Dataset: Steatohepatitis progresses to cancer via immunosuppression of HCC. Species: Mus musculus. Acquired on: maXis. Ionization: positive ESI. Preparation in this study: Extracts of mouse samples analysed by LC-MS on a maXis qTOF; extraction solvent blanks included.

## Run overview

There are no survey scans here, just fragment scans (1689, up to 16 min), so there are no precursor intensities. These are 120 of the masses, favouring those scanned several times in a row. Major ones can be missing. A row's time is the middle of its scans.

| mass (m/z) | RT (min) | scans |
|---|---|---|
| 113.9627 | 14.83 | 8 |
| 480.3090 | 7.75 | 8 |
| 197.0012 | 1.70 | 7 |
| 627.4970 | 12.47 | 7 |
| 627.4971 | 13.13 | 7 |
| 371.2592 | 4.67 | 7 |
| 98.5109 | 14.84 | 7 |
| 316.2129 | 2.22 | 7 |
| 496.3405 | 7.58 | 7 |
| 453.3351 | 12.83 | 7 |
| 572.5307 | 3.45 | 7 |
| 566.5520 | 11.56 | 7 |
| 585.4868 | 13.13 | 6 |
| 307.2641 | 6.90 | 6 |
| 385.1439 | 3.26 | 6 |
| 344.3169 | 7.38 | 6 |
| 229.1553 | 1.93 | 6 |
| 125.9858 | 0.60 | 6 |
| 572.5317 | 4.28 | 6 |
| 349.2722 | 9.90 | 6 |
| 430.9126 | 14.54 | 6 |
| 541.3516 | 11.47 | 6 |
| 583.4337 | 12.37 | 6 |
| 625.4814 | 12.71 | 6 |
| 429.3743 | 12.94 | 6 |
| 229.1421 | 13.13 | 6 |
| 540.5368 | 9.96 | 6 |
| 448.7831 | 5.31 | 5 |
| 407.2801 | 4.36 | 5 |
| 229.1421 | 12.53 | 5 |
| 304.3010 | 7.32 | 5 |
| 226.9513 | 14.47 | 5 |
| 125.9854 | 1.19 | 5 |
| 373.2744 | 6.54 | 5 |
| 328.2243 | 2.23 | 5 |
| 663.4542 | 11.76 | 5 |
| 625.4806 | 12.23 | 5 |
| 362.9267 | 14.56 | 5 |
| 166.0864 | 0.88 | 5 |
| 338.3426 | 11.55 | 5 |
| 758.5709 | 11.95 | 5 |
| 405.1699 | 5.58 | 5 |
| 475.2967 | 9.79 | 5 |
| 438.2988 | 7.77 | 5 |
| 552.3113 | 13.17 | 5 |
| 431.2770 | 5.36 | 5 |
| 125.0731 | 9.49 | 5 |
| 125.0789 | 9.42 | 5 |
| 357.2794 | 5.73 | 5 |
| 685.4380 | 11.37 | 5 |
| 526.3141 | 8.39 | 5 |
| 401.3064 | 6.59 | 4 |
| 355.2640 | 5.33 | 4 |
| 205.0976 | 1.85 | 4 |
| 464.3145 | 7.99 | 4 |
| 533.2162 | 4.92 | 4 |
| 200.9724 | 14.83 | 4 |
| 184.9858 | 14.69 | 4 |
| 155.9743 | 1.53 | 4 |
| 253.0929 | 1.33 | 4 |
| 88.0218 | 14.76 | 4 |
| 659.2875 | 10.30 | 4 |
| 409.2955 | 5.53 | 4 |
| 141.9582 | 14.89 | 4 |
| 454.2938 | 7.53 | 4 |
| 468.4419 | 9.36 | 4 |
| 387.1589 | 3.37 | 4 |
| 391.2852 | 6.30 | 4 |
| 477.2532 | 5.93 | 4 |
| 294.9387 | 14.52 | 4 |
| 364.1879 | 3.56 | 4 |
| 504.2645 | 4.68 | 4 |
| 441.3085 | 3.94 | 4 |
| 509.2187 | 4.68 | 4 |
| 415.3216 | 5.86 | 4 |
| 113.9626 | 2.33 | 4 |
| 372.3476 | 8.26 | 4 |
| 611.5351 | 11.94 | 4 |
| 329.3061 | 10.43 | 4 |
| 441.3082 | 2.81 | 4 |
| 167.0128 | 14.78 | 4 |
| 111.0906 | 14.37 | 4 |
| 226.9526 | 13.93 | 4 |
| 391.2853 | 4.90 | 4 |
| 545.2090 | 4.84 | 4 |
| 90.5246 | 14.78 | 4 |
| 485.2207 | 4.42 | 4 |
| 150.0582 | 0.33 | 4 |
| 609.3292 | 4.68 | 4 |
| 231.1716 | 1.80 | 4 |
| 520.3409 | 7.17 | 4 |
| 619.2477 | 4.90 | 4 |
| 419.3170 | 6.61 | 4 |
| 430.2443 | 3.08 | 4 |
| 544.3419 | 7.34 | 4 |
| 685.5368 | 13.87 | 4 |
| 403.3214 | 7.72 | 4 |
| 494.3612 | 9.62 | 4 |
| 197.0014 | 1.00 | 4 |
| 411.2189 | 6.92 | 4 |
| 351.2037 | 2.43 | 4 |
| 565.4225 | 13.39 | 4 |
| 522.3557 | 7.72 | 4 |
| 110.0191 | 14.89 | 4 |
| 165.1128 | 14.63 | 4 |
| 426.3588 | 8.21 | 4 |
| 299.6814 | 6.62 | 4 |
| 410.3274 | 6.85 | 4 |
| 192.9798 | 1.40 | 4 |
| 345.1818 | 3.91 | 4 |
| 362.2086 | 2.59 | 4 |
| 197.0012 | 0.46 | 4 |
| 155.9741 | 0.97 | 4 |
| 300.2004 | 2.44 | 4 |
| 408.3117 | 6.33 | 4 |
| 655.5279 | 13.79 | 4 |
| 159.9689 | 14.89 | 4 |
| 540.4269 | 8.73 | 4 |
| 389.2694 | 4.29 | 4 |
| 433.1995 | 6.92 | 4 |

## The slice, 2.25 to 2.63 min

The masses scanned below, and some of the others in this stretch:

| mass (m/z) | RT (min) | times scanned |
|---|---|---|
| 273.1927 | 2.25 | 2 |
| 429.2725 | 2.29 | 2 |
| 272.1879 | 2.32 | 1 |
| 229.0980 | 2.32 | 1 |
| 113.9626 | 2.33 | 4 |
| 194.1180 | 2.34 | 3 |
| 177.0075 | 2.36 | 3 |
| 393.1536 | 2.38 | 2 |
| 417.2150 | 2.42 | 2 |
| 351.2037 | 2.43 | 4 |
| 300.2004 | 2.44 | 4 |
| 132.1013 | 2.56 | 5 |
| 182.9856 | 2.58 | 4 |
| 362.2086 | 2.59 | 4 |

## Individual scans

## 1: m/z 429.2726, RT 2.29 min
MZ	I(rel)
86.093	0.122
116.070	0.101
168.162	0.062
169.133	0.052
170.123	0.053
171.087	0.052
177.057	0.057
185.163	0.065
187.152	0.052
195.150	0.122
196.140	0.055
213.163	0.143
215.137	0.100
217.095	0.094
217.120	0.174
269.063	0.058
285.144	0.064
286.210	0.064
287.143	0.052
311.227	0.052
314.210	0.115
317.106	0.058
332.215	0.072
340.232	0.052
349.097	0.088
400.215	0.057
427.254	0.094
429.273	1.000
Best ion formula, uncertain: C20H37N4O6+. This scan alone may not settle the call.
Annotated peaks:
116.070: C5H10NO2+
169.133: C9H17N2O+
171.087: C6H11N4O2+
185.163: C10H21N2O+
195.150: C11H19N2O+
213.163: C16H21+
215.137: C10H19N2O3+
217.095: C12H13N2O2+
217.120: C9H17N2O4+
285.144: C13H21N2O5+
286.210: C14H28N3O3+
311.227: C12H31N4O5+
332.215: C15H30N3O5+
429.273: C20H37N4O6+ precursor

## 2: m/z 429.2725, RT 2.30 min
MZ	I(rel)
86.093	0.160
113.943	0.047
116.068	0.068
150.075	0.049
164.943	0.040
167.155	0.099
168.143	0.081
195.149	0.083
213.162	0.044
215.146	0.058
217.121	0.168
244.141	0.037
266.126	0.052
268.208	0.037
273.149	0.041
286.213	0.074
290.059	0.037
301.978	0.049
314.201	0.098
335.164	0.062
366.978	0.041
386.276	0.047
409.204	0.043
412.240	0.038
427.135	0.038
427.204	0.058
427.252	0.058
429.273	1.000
Best ion formula, uncertain: C20H37N4O6+. This scan alone may not settle the call.
Annotated peaks:
167.155: C10H19N2+
195.149: C11H19N2O+
213.162: C16H21+
217.121: C14H17O2+
268.208: C19H26N+
273.149: C17H21O3+
412.240: C20H34N3O6+
429.273: C20H37N4O6+ precursor

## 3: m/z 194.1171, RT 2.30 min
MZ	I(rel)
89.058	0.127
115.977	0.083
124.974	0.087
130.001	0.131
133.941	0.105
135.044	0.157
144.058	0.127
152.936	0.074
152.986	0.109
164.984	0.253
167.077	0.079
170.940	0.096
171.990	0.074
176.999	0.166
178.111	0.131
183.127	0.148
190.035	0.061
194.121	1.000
Mass differences fit C3H9N to 135.044. By mass alone: 89.058 C4H9O2+. Possible markers: 89.058 (polyethylene glycol unit).

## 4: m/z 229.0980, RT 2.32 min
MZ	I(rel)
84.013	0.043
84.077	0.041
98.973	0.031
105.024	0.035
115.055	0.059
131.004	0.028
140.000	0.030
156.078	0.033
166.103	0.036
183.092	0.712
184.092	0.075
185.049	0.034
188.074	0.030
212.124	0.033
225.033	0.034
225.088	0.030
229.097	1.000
[M+H]+ of C13H12N2O2; best candidate, uncertain: CC1=NC(C(=O)O)Cc2c1[nH]c1ccccc21. This scan alone may not settle the call.
Ranked candidates for C13H12N2O2 [M+H]+:
CC1=NC(C(=O)O)Cc2c1[nH]c1ccccc21: 0.56
not listed: 0.44
Annotated peaks:
115.055: C9H7+
183.092: C12H11N2+
229.097: C13H13N2O2+ precursor

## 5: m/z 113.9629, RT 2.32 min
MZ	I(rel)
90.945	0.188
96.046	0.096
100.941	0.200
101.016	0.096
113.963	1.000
Likely iron adduct ion: FeC2H4NO+. This scan alone may not settle the call.

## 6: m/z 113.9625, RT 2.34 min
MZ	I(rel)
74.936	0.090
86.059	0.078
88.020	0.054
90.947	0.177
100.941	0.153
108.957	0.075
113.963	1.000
Reads as inorganic or metal-containing ion. This scan alone may not settle the call.

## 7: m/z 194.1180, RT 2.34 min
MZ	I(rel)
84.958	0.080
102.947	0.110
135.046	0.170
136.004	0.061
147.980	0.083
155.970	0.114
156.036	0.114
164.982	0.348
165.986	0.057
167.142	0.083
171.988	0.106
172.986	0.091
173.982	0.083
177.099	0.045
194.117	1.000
Best ion formula, uncertain: C11H16NO2+. This scan alone may not settle the call.

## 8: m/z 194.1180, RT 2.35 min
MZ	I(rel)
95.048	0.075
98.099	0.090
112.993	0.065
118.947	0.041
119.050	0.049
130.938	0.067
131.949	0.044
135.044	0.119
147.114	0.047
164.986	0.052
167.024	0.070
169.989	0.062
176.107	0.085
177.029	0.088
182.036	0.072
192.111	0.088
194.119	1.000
Best ion formula, uncertain: C11H16NO2+.

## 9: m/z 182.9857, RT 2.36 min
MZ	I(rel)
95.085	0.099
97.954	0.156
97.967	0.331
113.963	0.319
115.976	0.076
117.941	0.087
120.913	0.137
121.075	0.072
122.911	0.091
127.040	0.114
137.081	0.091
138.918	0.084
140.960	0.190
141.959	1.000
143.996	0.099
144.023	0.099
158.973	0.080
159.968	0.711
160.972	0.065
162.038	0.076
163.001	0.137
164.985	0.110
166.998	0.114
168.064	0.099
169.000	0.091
Reads as inorganic or metal-containing ion. This scan alone may not settle the call.

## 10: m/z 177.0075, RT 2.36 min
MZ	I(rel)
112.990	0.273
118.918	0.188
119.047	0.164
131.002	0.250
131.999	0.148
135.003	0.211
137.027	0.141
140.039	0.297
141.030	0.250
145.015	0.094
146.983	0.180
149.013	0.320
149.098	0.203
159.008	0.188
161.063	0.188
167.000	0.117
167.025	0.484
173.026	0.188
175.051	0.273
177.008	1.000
Mass differences fit CO to 149.013, HCl to 141.030, CH2O2 to 131.002, CH2O2 + H2O to 112.990.

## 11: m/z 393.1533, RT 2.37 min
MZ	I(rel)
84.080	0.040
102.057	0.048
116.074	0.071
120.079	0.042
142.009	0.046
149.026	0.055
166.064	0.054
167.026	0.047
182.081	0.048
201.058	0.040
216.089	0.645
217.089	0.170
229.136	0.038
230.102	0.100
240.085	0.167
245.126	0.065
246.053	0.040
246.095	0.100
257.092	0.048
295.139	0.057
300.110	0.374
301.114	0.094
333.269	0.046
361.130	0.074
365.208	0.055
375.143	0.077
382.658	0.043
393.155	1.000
[M+H]+ of C16H20N6O6; best candidate, uncertain: COC(=O)NC(C(=O)OC)C(O)Cc1c(C)nc2n(C)c3nc[nH]c3c(=O)n12. This scan alone may not settle the call.
Ranked candidates for C16H20N6O6 [M+H]+:
COC(=O)NC(C(=O)OC)C(O)Cc1c(C)nc2n(C)c3nc[nH]c3c(=O)n12: 0.57
not listed: 0.43
Annotated peaks:
84.080: C5H10N+
166.064: C12H8N+
182.081: C9H12NO3+
216.089: C10H10N5O+
246.095: C10H16NO6+
257.092: C14H13N2O3+
300.110: C14H14N5O3+
375.143: C16H19N6O5+
393.155: C16H21N6O6+ precursor

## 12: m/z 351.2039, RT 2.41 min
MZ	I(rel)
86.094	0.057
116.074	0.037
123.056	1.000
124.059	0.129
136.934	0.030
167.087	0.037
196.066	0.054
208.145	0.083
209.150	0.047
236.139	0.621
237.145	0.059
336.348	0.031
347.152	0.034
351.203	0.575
Best ion formula, uncertain: C17H27N4O4+.
Annotated peaks:
123.056: C6H7N2O+
208.145: C11H18N3O+
209.150: C8H21N2O4+
236.139: C12H18N3O2+
351.203: C17H27N4O4+ precursor

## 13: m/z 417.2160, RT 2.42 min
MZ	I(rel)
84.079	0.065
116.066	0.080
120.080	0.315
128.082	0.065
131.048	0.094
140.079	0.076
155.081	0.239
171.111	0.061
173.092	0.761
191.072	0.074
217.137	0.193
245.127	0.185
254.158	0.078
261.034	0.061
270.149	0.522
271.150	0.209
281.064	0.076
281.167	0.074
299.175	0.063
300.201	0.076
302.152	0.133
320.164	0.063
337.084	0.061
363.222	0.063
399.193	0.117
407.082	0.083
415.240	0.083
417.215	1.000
Ion C21H29N4O5+, likely [M+H]+ of C21H28N4O5; structure open. This scan alone may not settle the call.
Ranked candidates for C21H28N4O5 [M+H]+:
NC(Cc1ccccc1)C(=O)N1CCCC1C(=O)NCC(=O)N1CCCC1C(=O)O: 0.15
O=C(O)CNC(=O)C1CCCN1C(=O)C(Cc1ccccc1)NC(=O)C1CCCN1: 0.07
O=C(NC(Cc1ccccc1)C(=O)NCC(=O)N1CCCC1C(=O)O)C1CCCN1 (in silico): 0.04
not listed: 0.74
Annotated peaks:
120.080: C8H10N+
128.082: C5H10N3O+
131.048: C9H7O+
155.081: C7H11N2O2+
171.111: C8H15N2O2+
173.092: C7H13N2O3+
191.072: C11H11O3+
245.127: C14H17N2O2+
270.149: C17H20NO2+
281.167: C18H21N2O+
299.175: C18H23N2O2+
417.215: C21H29N4O5+ precursor

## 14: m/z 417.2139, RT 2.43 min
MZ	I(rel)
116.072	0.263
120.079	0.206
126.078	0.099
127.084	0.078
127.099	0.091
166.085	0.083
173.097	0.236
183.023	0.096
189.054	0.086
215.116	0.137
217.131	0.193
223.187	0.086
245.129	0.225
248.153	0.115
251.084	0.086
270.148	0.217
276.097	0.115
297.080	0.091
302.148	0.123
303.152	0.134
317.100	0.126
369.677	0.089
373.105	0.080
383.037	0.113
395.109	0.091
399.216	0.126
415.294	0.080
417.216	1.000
Best ion formula, uncertain: C21H29N4O5+.
Ranked candidates for C21H28N4O5 [M+H]+:
NC(Cc1ccccc1)C(=O)N1CCCC1C(=O)NCC(=O)N1CCCC1C(=O)O: 0.20
O=C(O)CNC(=O)C1CCCN1C(=O)C(Cc1ccccc1)NC(=O)C1CCCN1: 0.15
O=C(NC(Cc1ccccc1)C(=O)NCC(=O)N1CCCC1C(=O)O)C1CCCN1 (in silico): 0.03
not listed: 0.62
Annotated peaks:
116.072: C5H10NO2+
120.079: C8H10N+
173.097: C12H13O+
189.054: C11H9O3+
215.116: C13H15N2O+
245.129: C14H17N2O2+
270.148: C17H20NO2+
276.097: C13H14N3O4+
302.148: C16H20N3O3+
303.152: C20H19N2O+
417.216: C21H29N4O5+ precursor

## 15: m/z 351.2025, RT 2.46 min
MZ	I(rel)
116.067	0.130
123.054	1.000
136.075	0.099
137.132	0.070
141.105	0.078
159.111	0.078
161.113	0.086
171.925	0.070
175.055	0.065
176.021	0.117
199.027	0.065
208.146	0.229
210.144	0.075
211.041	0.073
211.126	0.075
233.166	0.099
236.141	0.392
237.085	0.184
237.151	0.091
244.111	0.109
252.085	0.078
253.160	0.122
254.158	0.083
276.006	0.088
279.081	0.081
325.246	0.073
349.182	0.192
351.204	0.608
Ion C17H27N4O4+, likely [M+H]+ of C17H26N4O4; structure open. This scan alone may not settle the call.
Annotated peaks:
123.054: C6H7N2O+
136.075: C8H10NO+
137.132: C10H17+
159.111: C7H15N2O2+
210.144: C7H20N3O4+
233.166: C14H21N2O+
237.085: C11H13N2O4+
237.151: C14H21O3+
351.204: C17H27N4O4+ precursor

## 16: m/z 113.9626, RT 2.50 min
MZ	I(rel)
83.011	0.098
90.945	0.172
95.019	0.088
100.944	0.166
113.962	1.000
Reads as inorganic or metal-containing ion. This scan alone may not settle the call.

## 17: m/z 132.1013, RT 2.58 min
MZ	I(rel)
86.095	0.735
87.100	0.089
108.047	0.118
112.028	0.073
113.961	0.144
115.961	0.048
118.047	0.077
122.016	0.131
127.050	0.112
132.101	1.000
Ion formula C6H14NO2+; adduct and structure open. This scan alone may not settle the call.

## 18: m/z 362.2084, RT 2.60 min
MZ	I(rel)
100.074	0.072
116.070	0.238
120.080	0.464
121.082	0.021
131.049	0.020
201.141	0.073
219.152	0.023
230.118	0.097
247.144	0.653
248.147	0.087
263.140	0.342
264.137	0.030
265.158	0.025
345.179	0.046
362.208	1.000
Tentatively Val-Phe-Pro, CC(C)C(N)C(=O)NC(Cc1ccccc1)C(=O)N1CCCC1C(=O)O or a related isomer (C19H27N3O4, [M+H]+).
Annotated peaks:
100.074: C5H10NO+
116.070: C5H10NO2+
120.080: C8H10N+
230.118: C14H16NO2+
247.144: C14H19N2O2+
263.140: C14H19N2O3+
264.137: C18H18NO+
345.179: C19H25N2O4+
362.208: C19H28N3O4+ precursor

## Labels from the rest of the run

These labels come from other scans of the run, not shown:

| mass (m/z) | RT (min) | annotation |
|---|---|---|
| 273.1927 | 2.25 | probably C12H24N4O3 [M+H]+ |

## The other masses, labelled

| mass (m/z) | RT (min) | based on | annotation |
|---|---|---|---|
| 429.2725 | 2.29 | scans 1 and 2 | tentatively C20H37N4O6+ |
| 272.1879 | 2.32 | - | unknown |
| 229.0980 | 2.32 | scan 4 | tentatively CC1=NC(C(=O)O)Cc2c1[nH]c1ccccc21, C13H12N2O2 [M+H]+ |
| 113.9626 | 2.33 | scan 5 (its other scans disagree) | probably an iron adduct ion |
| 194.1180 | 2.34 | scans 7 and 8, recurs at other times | tentatively C11H16NO2+ (perhaps background, or a peak's tail) |
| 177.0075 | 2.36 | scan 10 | unknown |
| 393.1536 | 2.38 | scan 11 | tentatively COC(=O)NC(C(=O)OC)C(O)Cc1c(C)nc2n(C)c3nc[nH]c3c(=O)n12, C16H20N6O6 [M+H]+ |
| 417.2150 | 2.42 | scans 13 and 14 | probably C21H28N4O5 [M+H]+ |
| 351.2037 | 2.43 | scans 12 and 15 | probably C17H26N4O4 [M+H]+ |
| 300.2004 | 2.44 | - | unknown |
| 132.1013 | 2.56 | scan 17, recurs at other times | probably C6H14NO2+ (perhaps background, or a peak's tail) |
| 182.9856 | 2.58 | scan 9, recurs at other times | probably an inorganic or metal-containing ion (perhaps background, or a peak's tail) |
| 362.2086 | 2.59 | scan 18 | tentatively Val-Phe-Pro or an isomer, C19H27N3O4 [M+H]+ |